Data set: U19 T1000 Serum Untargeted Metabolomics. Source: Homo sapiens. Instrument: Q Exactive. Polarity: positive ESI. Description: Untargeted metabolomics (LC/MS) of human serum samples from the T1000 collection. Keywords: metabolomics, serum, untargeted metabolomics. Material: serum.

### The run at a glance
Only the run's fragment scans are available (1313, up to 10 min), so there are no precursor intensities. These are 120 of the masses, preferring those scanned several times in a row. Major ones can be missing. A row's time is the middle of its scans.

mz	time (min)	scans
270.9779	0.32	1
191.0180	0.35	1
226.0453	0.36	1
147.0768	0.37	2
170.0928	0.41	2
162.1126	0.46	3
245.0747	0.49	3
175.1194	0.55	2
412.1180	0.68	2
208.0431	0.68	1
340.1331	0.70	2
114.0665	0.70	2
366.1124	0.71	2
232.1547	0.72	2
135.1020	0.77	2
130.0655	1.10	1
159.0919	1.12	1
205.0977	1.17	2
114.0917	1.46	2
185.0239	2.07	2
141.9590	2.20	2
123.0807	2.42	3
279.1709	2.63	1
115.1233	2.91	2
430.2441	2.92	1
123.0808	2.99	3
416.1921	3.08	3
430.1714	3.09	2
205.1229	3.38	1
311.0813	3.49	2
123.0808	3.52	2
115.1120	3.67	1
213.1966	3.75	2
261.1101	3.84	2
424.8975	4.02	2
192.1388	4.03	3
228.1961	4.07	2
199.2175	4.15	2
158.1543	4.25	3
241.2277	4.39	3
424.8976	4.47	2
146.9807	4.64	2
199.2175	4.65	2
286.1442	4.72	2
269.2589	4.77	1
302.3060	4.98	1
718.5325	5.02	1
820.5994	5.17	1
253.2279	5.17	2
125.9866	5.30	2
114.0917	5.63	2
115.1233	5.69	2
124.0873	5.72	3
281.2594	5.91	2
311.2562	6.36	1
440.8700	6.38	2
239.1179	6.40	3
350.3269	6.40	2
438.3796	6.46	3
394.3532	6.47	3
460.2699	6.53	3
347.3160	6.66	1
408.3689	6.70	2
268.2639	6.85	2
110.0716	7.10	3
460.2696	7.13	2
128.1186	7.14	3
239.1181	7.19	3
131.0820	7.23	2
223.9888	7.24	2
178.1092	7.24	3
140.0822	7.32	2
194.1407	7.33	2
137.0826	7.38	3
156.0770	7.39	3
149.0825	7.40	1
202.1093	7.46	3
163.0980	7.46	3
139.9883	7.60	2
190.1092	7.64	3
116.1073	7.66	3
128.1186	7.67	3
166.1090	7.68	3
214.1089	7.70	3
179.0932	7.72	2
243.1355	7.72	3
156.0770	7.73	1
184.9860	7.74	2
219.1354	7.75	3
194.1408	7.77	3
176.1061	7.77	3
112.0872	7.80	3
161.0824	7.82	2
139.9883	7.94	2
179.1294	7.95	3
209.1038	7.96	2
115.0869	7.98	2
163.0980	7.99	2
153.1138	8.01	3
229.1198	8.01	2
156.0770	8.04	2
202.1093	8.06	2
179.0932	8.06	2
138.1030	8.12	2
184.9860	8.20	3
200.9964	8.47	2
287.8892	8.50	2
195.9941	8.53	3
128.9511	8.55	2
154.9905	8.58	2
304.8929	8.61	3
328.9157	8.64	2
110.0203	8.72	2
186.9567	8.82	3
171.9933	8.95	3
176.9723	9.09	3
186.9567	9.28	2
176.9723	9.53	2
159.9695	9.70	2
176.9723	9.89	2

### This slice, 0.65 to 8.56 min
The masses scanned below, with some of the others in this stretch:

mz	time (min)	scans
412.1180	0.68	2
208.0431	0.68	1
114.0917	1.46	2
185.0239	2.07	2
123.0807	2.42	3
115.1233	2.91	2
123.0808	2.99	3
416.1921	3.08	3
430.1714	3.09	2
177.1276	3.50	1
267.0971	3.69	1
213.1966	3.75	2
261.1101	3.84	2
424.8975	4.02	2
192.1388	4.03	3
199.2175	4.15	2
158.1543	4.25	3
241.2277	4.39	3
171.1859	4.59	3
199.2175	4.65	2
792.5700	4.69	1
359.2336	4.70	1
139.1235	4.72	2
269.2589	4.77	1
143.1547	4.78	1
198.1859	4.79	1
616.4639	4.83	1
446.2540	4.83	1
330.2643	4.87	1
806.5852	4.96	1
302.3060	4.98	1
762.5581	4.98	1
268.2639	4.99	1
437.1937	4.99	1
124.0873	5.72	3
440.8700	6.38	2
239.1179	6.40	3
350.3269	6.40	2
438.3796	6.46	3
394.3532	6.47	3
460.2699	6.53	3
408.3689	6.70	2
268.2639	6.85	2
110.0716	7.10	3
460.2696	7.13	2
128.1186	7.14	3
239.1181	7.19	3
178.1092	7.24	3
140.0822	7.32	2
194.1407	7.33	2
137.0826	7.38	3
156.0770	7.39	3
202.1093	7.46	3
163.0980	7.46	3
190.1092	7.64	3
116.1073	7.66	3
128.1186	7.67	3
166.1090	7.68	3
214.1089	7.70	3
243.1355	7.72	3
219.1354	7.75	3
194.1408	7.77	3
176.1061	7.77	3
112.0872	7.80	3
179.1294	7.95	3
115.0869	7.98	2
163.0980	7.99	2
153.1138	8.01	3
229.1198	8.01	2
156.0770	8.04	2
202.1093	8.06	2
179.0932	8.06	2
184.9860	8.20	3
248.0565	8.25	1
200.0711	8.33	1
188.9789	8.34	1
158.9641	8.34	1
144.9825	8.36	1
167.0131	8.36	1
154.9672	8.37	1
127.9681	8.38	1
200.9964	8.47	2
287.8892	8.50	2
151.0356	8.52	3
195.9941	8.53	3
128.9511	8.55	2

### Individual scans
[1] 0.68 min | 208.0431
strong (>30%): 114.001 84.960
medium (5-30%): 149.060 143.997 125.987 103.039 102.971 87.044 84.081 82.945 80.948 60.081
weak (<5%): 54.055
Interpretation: No formula scored well. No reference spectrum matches.

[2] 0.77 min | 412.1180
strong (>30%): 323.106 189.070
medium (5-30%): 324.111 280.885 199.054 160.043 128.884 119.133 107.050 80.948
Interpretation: Formula candidates: C17H22N3O7S+, score 0.81. The first would be C17H21N3O7S as [M+H]+. Under C17H22N3O7S+: fragments: 323.106 C15H19N2O4S+, 160.043 C6H10NO2S+, 107.050 C7H7O+. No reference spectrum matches.

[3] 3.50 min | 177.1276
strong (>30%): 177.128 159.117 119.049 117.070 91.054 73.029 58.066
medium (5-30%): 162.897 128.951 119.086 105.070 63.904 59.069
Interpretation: Likely formula C12H16O ([M+H]+, ion C12H17O+).
Peaks: 91.054 = C7H7+ loss of C5H10O; 105.070 = C8H9+ loss of C4H8O; 117.070 = C9H9+ loss of C3H8O; 119.049 = C8H7O+ loss of C4H10; 119.086 = C9H11+ loss of C3H6O; 159.117 = C12H15+ loss of H2O; 177.128 = C12H17O+ (precursor)

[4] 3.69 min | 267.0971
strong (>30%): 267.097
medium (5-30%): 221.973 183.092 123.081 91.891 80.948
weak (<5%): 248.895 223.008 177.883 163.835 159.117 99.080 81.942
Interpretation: Small ions: 123.081 C8H11O+, 99.080 C6H11O+. No formula scored well. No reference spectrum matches.

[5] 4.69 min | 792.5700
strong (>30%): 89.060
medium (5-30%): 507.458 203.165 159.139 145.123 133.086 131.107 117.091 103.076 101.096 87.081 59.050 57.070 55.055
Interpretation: Ion formula probably C38H82NO15+.
Peaks: 55.055 = C4H7+; 57.070 = C4H9+; 59.050 = C3H7O+; 87.081 = C5H11O+; 89.060 = C4H9O2+; 101.096 = C6H13O+; 103.076 = C5H11O2+; 117.091 = C6H13O2+; 131.107 = C7H15O2+; 133.086 = C6H13O3+; 145.123 = C8H17O2+; 159.139 = C9H19O2+; 203.165 = C11H23O3+

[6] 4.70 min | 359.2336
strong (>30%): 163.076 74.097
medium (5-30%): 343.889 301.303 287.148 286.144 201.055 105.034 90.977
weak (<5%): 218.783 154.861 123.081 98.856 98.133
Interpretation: Likely formula C21H30N2O3 ([M+H]+, ion C21H31N2O3+). This scan alone may not settle the call.
Peaks: 74.097 = C4H12N+; 105.034 = C7H5O+; 123.081 = C8H11O+; 163.076 = C10H11O2+; 201.055 = C12H9O3+; 286.144 = C17H20NO3+ loss of C4H11N

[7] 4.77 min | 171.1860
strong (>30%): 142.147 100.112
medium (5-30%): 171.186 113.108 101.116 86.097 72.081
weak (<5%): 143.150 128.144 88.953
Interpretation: Likely formula C10H22N2 ([M+H]+, ion C10H23N2+).
Peaks: 72.081 = C4H10N+ loss of C6H13N; 86.097 = C5H12N+ loss of C5H11N; 100.112 = C6H14N+ loss of C4H9N; 113.108 = C6H13N2+ loss of C4H10; 128.144 = C8H18N+ loss of C2H5N; 171.186 = C10H23N2+ (precursor)
Candidates for C10H22N2 [M+H]+, with the chance of each: N,N,N',N'-tetraethylethene-1,2-diamine, CCN(C=CN(CC)CC)CC, p=0.17; other, p=0.83

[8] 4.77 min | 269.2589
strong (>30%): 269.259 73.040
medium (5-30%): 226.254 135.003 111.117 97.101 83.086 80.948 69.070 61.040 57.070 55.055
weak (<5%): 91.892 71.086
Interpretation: Likely formula C16H32N2O ([M+H]+, ion C16H33N2O+).
Peaks: 55.055 = C4H7+; 57.070 = C4H9+; 69.070 = C5H9+; 71.086 = C5H11+; 73.040 = C2H5N2O+; 83.086 = C6H11+; 97.101 = C7H13+; 111.117 = C8H15+; 226.254 = C15H32N+ loss of HNCO; 269.259 = C16H33N2O+ (precursor)

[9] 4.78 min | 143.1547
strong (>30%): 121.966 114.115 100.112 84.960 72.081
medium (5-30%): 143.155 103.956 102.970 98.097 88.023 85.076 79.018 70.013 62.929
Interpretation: Likely formula C8H18N2 ([M+H]+, ion C8H19N2+).
Peaks: 72.081 = C4H10N+ loss of C4H9N; 85.076 = C4H9N2+ loss of C4H10; 98.097 = C6H12N+ loss of C2H7N; 100.112 = C6H14N+ loss of C2H5N; 143.155 = C8H19N2+ (precursor)

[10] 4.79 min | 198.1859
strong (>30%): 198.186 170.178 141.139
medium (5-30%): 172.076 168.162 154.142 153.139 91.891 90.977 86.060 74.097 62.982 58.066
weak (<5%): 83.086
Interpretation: Small ions: 153.139 C9H17N2+, 141.139 C8H17N2+, 86.060 C4H8NO+, 83.086 C6H11+, 74.097 C4H12N+, 58.066 C3H8N+. No formula scored well. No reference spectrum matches.

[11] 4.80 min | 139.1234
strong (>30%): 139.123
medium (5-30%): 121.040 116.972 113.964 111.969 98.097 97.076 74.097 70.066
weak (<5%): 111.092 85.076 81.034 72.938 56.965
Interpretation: Ion formula probably C8H15N2+. Possibly formed in the source.
Peaks: 70.066 = C4H8N+ loss of C4H7N; 74.097 = C4H12N+ loss of C4H3N; 85.076 = C4H9N2+ loss of C4H6; 97.076 = C5H9N2+ loss of C3H6; 98.097 = C6H12N+ loss of C2H3N; 111.092 = C6H11N2+ loss of C2H4; 139.123 = C8H15N2+ (precursor)

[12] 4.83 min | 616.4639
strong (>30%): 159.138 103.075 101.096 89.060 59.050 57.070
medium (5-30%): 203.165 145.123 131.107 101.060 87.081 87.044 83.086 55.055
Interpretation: Tentatively CCCCCCCCCCOCCOCCOCCOCCOCCOCCOCCOCCOCCOCCO or a related isomer (C30H62O11, [M+NH4]+). Class: Organooxygen compounds.
Peaks: 55.055 = C4H7+; 57.070 = C4H9+; 59.050 = C3H7O+; 83.086 = C6H11+; 87.044 = C4H7O2+; 87.081 = C5H11O+; 89.060 = C4H9O2+; 101.060 = C5H9O2+; 101.096 = C6H13O+; 103.075 = C5H11O2+; 131.107 = C7H15O2+; 145.123 = C8H17O2+; 159.138 = C9H19O2+; 203.165 = C11H23O3+

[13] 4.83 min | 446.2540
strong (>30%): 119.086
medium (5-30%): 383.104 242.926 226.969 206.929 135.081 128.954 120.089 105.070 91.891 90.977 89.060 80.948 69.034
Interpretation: Ion formula probably C25H36NO6+. This scan alone may not settle the call.
Peaks: 69.034 = C4H5O+; 105.070 = C8H9+; 119.086 = C9H11+; 135.081 = C9H11O+

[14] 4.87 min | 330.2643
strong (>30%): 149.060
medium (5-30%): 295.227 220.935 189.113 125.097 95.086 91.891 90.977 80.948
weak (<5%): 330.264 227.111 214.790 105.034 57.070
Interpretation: Ion formula probably C18H36NO4+.
Peaks: 57.070 = C4H9+; 95.086 = C7H11+; 105.034 = C7H5O+; 125.097 = C8H13O+; 149.060 = C9H9O2+; 189.113 = C9H17O4+; 295.227 = C18H31O3+ loss of H2O + NH3; 330.264 = C18H36NO4+ (precursor)

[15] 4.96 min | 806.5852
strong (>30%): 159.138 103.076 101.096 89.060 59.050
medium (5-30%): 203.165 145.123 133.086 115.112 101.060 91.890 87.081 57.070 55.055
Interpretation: Likely formula C39H80O15 ([M+NH4]+, ion C39H84NO15+). Class: Organooxygen compounds.
Peaks: 55.055 = C4H7+; 57.070 = C4H9+; 59.050 = C3H7O+; 87.081 = C5H11O+; 89.060 = C4H9O2+; 101.060 = C5H9O2+; 101.096 = C6H13O+; 103.076 = C5H11O2+; 115.112 = C7H15O+; 133.086 = C6H13O3+; 145.123 = C8H17O2+; 159.138 = C9H19O2+; 203.165 = C11H23O3+

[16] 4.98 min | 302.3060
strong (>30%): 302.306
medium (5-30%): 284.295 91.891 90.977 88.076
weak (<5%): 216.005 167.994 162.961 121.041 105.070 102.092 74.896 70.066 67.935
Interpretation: The ion is C18H40NO2+.

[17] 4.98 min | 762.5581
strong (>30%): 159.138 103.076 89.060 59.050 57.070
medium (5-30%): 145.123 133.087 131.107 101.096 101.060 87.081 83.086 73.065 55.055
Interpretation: Ion formula probably C37H80NO14+. Class: Organooxygen compounds.
Peaks: 55.055 = C4H7+; 57.070 = C4H9+; 59.050 = C3H7O+; 73.065 = C4H9O+; 83.086 = C6H11+; 87.081 = C5H11O+; 89.060 = C4H9O2+; 101.060 = C5H9O2+; 101.096 = C6H13O+; 103.076 = C5H11O2+; 131.107 = C7H15O2+; 133.087 = C6H13O3+; 145.123 = C8H17O2+; 159.138 = C9H19O2+

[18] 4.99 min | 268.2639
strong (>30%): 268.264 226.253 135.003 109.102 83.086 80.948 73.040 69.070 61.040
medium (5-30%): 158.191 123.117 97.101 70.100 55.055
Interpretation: Ion formula probably C17H34NO+. Possibly formed in the source.

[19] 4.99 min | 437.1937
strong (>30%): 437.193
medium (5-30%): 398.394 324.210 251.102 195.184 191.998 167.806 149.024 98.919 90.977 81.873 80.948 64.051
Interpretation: Ion formula probably C24H30NaO6+. This scan alone may not settle the call.

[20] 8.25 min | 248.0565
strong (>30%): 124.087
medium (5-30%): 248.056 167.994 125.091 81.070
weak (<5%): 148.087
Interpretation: No formula scored well. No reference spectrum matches.

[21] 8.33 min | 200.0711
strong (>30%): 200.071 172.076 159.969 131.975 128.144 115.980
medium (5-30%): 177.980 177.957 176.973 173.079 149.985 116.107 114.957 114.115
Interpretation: Mass differences fit CO to 172.076. No formula scored well. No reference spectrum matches.

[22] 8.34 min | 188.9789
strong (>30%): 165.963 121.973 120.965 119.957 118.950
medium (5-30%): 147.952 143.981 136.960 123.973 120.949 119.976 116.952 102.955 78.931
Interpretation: Reads as inorganic or metal-containing ion.

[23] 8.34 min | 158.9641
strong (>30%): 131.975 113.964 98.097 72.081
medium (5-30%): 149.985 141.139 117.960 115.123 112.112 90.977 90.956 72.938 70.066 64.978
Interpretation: Reads as salt cluster ion. This scan alone may not settle the call.

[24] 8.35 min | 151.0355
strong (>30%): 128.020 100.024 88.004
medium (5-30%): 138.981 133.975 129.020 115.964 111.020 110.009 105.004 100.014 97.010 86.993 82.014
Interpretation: Reads as magnesium adduct ion (MgC5H7N2O2+). This scan alone may not settle the call.

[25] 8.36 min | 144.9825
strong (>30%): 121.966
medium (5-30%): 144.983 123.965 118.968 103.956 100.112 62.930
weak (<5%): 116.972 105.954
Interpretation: Reads as inorganic or metal-containing ion.

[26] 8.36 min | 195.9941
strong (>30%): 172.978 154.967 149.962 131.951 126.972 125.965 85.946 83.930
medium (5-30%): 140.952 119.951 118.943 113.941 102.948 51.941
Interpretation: Reads as inorganic or metal-containing ion.

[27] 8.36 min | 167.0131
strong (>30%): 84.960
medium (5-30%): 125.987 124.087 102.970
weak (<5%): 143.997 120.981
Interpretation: Reads as calcium adduct ion (CaC5H7N2O2+).

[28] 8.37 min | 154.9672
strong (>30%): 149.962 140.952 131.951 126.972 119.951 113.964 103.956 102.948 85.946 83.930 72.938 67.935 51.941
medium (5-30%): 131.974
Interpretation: Reads as inorganic or metal-containing ion.

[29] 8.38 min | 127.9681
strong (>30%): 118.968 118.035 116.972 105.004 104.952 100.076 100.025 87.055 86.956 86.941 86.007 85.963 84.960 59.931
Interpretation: No formula scored well. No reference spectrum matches.

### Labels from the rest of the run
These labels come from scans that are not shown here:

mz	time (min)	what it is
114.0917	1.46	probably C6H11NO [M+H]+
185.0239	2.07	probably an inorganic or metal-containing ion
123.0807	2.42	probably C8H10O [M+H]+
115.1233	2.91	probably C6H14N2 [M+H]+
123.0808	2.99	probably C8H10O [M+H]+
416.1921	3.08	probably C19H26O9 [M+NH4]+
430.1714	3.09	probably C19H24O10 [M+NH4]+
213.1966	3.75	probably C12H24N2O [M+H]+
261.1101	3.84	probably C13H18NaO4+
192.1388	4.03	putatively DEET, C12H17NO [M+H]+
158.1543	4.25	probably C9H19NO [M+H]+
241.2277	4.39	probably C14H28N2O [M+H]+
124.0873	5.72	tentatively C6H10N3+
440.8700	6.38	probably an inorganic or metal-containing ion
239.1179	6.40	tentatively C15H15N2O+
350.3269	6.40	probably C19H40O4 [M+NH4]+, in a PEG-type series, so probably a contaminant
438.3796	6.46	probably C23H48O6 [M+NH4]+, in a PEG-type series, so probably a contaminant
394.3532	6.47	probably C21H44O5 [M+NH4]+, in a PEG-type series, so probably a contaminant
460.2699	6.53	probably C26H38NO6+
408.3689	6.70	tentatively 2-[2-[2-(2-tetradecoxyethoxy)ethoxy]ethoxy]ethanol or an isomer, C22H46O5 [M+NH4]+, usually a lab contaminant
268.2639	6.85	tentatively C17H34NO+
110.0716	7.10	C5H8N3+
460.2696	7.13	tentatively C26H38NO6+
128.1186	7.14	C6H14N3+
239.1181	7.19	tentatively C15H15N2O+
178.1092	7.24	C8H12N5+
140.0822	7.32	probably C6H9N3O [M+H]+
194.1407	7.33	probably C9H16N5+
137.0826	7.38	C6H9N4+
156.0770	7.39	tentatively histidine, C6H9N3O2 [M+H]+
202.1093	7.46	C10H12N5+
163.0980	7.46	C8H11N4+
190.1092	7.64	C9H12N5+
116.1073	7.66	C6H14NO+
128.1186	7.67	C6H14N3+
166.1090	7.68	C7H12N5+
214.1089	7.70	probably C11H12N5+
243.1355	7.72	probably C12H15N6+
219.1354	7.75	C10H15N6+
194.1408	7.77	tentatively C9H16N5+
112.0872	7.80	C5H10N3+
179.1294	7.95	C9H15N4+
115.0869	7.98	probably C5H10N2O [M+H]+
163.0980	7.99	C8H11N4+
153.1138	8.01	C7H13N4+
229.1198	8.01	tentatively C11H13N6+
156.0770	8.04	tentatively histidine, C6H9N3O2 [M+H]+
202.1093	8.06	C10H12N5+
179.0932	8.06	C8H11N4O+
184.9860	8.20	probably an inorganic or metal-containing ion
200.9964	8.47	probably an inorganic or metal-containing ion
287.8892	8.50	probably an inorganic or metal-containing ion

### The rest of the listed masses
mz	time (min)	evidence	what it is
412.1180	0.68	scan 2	unknown
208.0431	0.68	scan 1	unknown
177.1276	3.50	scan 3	probably C12H16O [M+H]+
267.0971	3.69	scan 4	unknown
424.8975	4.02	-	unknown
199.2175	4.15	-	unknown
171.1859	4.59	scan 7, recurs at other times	probably C10H22N2 [M+H]+ (perhaps background, or a peak's tail)
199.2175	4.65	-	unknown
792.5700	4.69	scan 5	tentatively C38H82NO15+
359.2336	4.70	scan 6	probably C21H30N2O3 [M+H]+
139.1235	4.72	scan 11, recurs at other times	tentatively C8H15N2+ (perhaps background, or a peak's tail)
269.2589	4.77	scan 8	probably C16H32N2O [M+H]+
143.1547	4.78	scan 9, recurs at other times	probably C8H18N2 [M+H]+ (perhaps background, or a peak's tail)
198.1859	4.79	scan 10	unknown
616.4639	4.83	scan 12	tentatively CCCCCCCCCCOCCOCCOCCOCCOCCOCCOCCOCCOCCOCCO or an isomer, C30H62O11 [M+NH4]+, usually a lab contaminant
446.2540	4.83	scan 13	tentatively C25H36NO6+
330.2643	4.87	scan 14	tentatively C18H36NO4+
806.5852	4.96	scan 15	probably C39H80O15 [M+NH4]+, in a PEG-type series, so probably a contaminant
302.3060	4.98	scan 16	probably C18H40NO2+
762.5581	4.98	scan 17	tentatively C37H80NO14+, in a PEG-type series, so probably a contaminant
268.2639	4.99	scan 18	tentatively C17H34NO+
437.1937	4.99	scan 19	tentatively C24H30NaO6+
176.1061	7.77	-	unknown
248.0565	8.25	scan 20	unknown
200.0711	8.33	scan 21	unknown
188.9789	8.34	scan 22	probably an inorganic or metal-containing ion
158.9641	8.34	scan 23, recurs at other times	probably a salt cluster ion (perhaps background, or a peak's tail)
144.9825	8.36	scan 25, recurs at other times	probably an inorganic or metal-containing ion (perhaps background, or a peak's tail)
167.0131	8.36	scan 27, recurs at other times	probably a calcium adduct ion (perhaps background, or a peak's tail)
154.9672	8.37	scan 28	probably an inorganic or metal-containing ion
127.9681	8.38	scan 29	unknown
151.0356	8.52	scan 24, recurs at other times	probably a magnesium adduct ion (perhaps background, or a peak's tail)
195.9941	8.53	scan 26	probably an inorganic or metal-containing ion
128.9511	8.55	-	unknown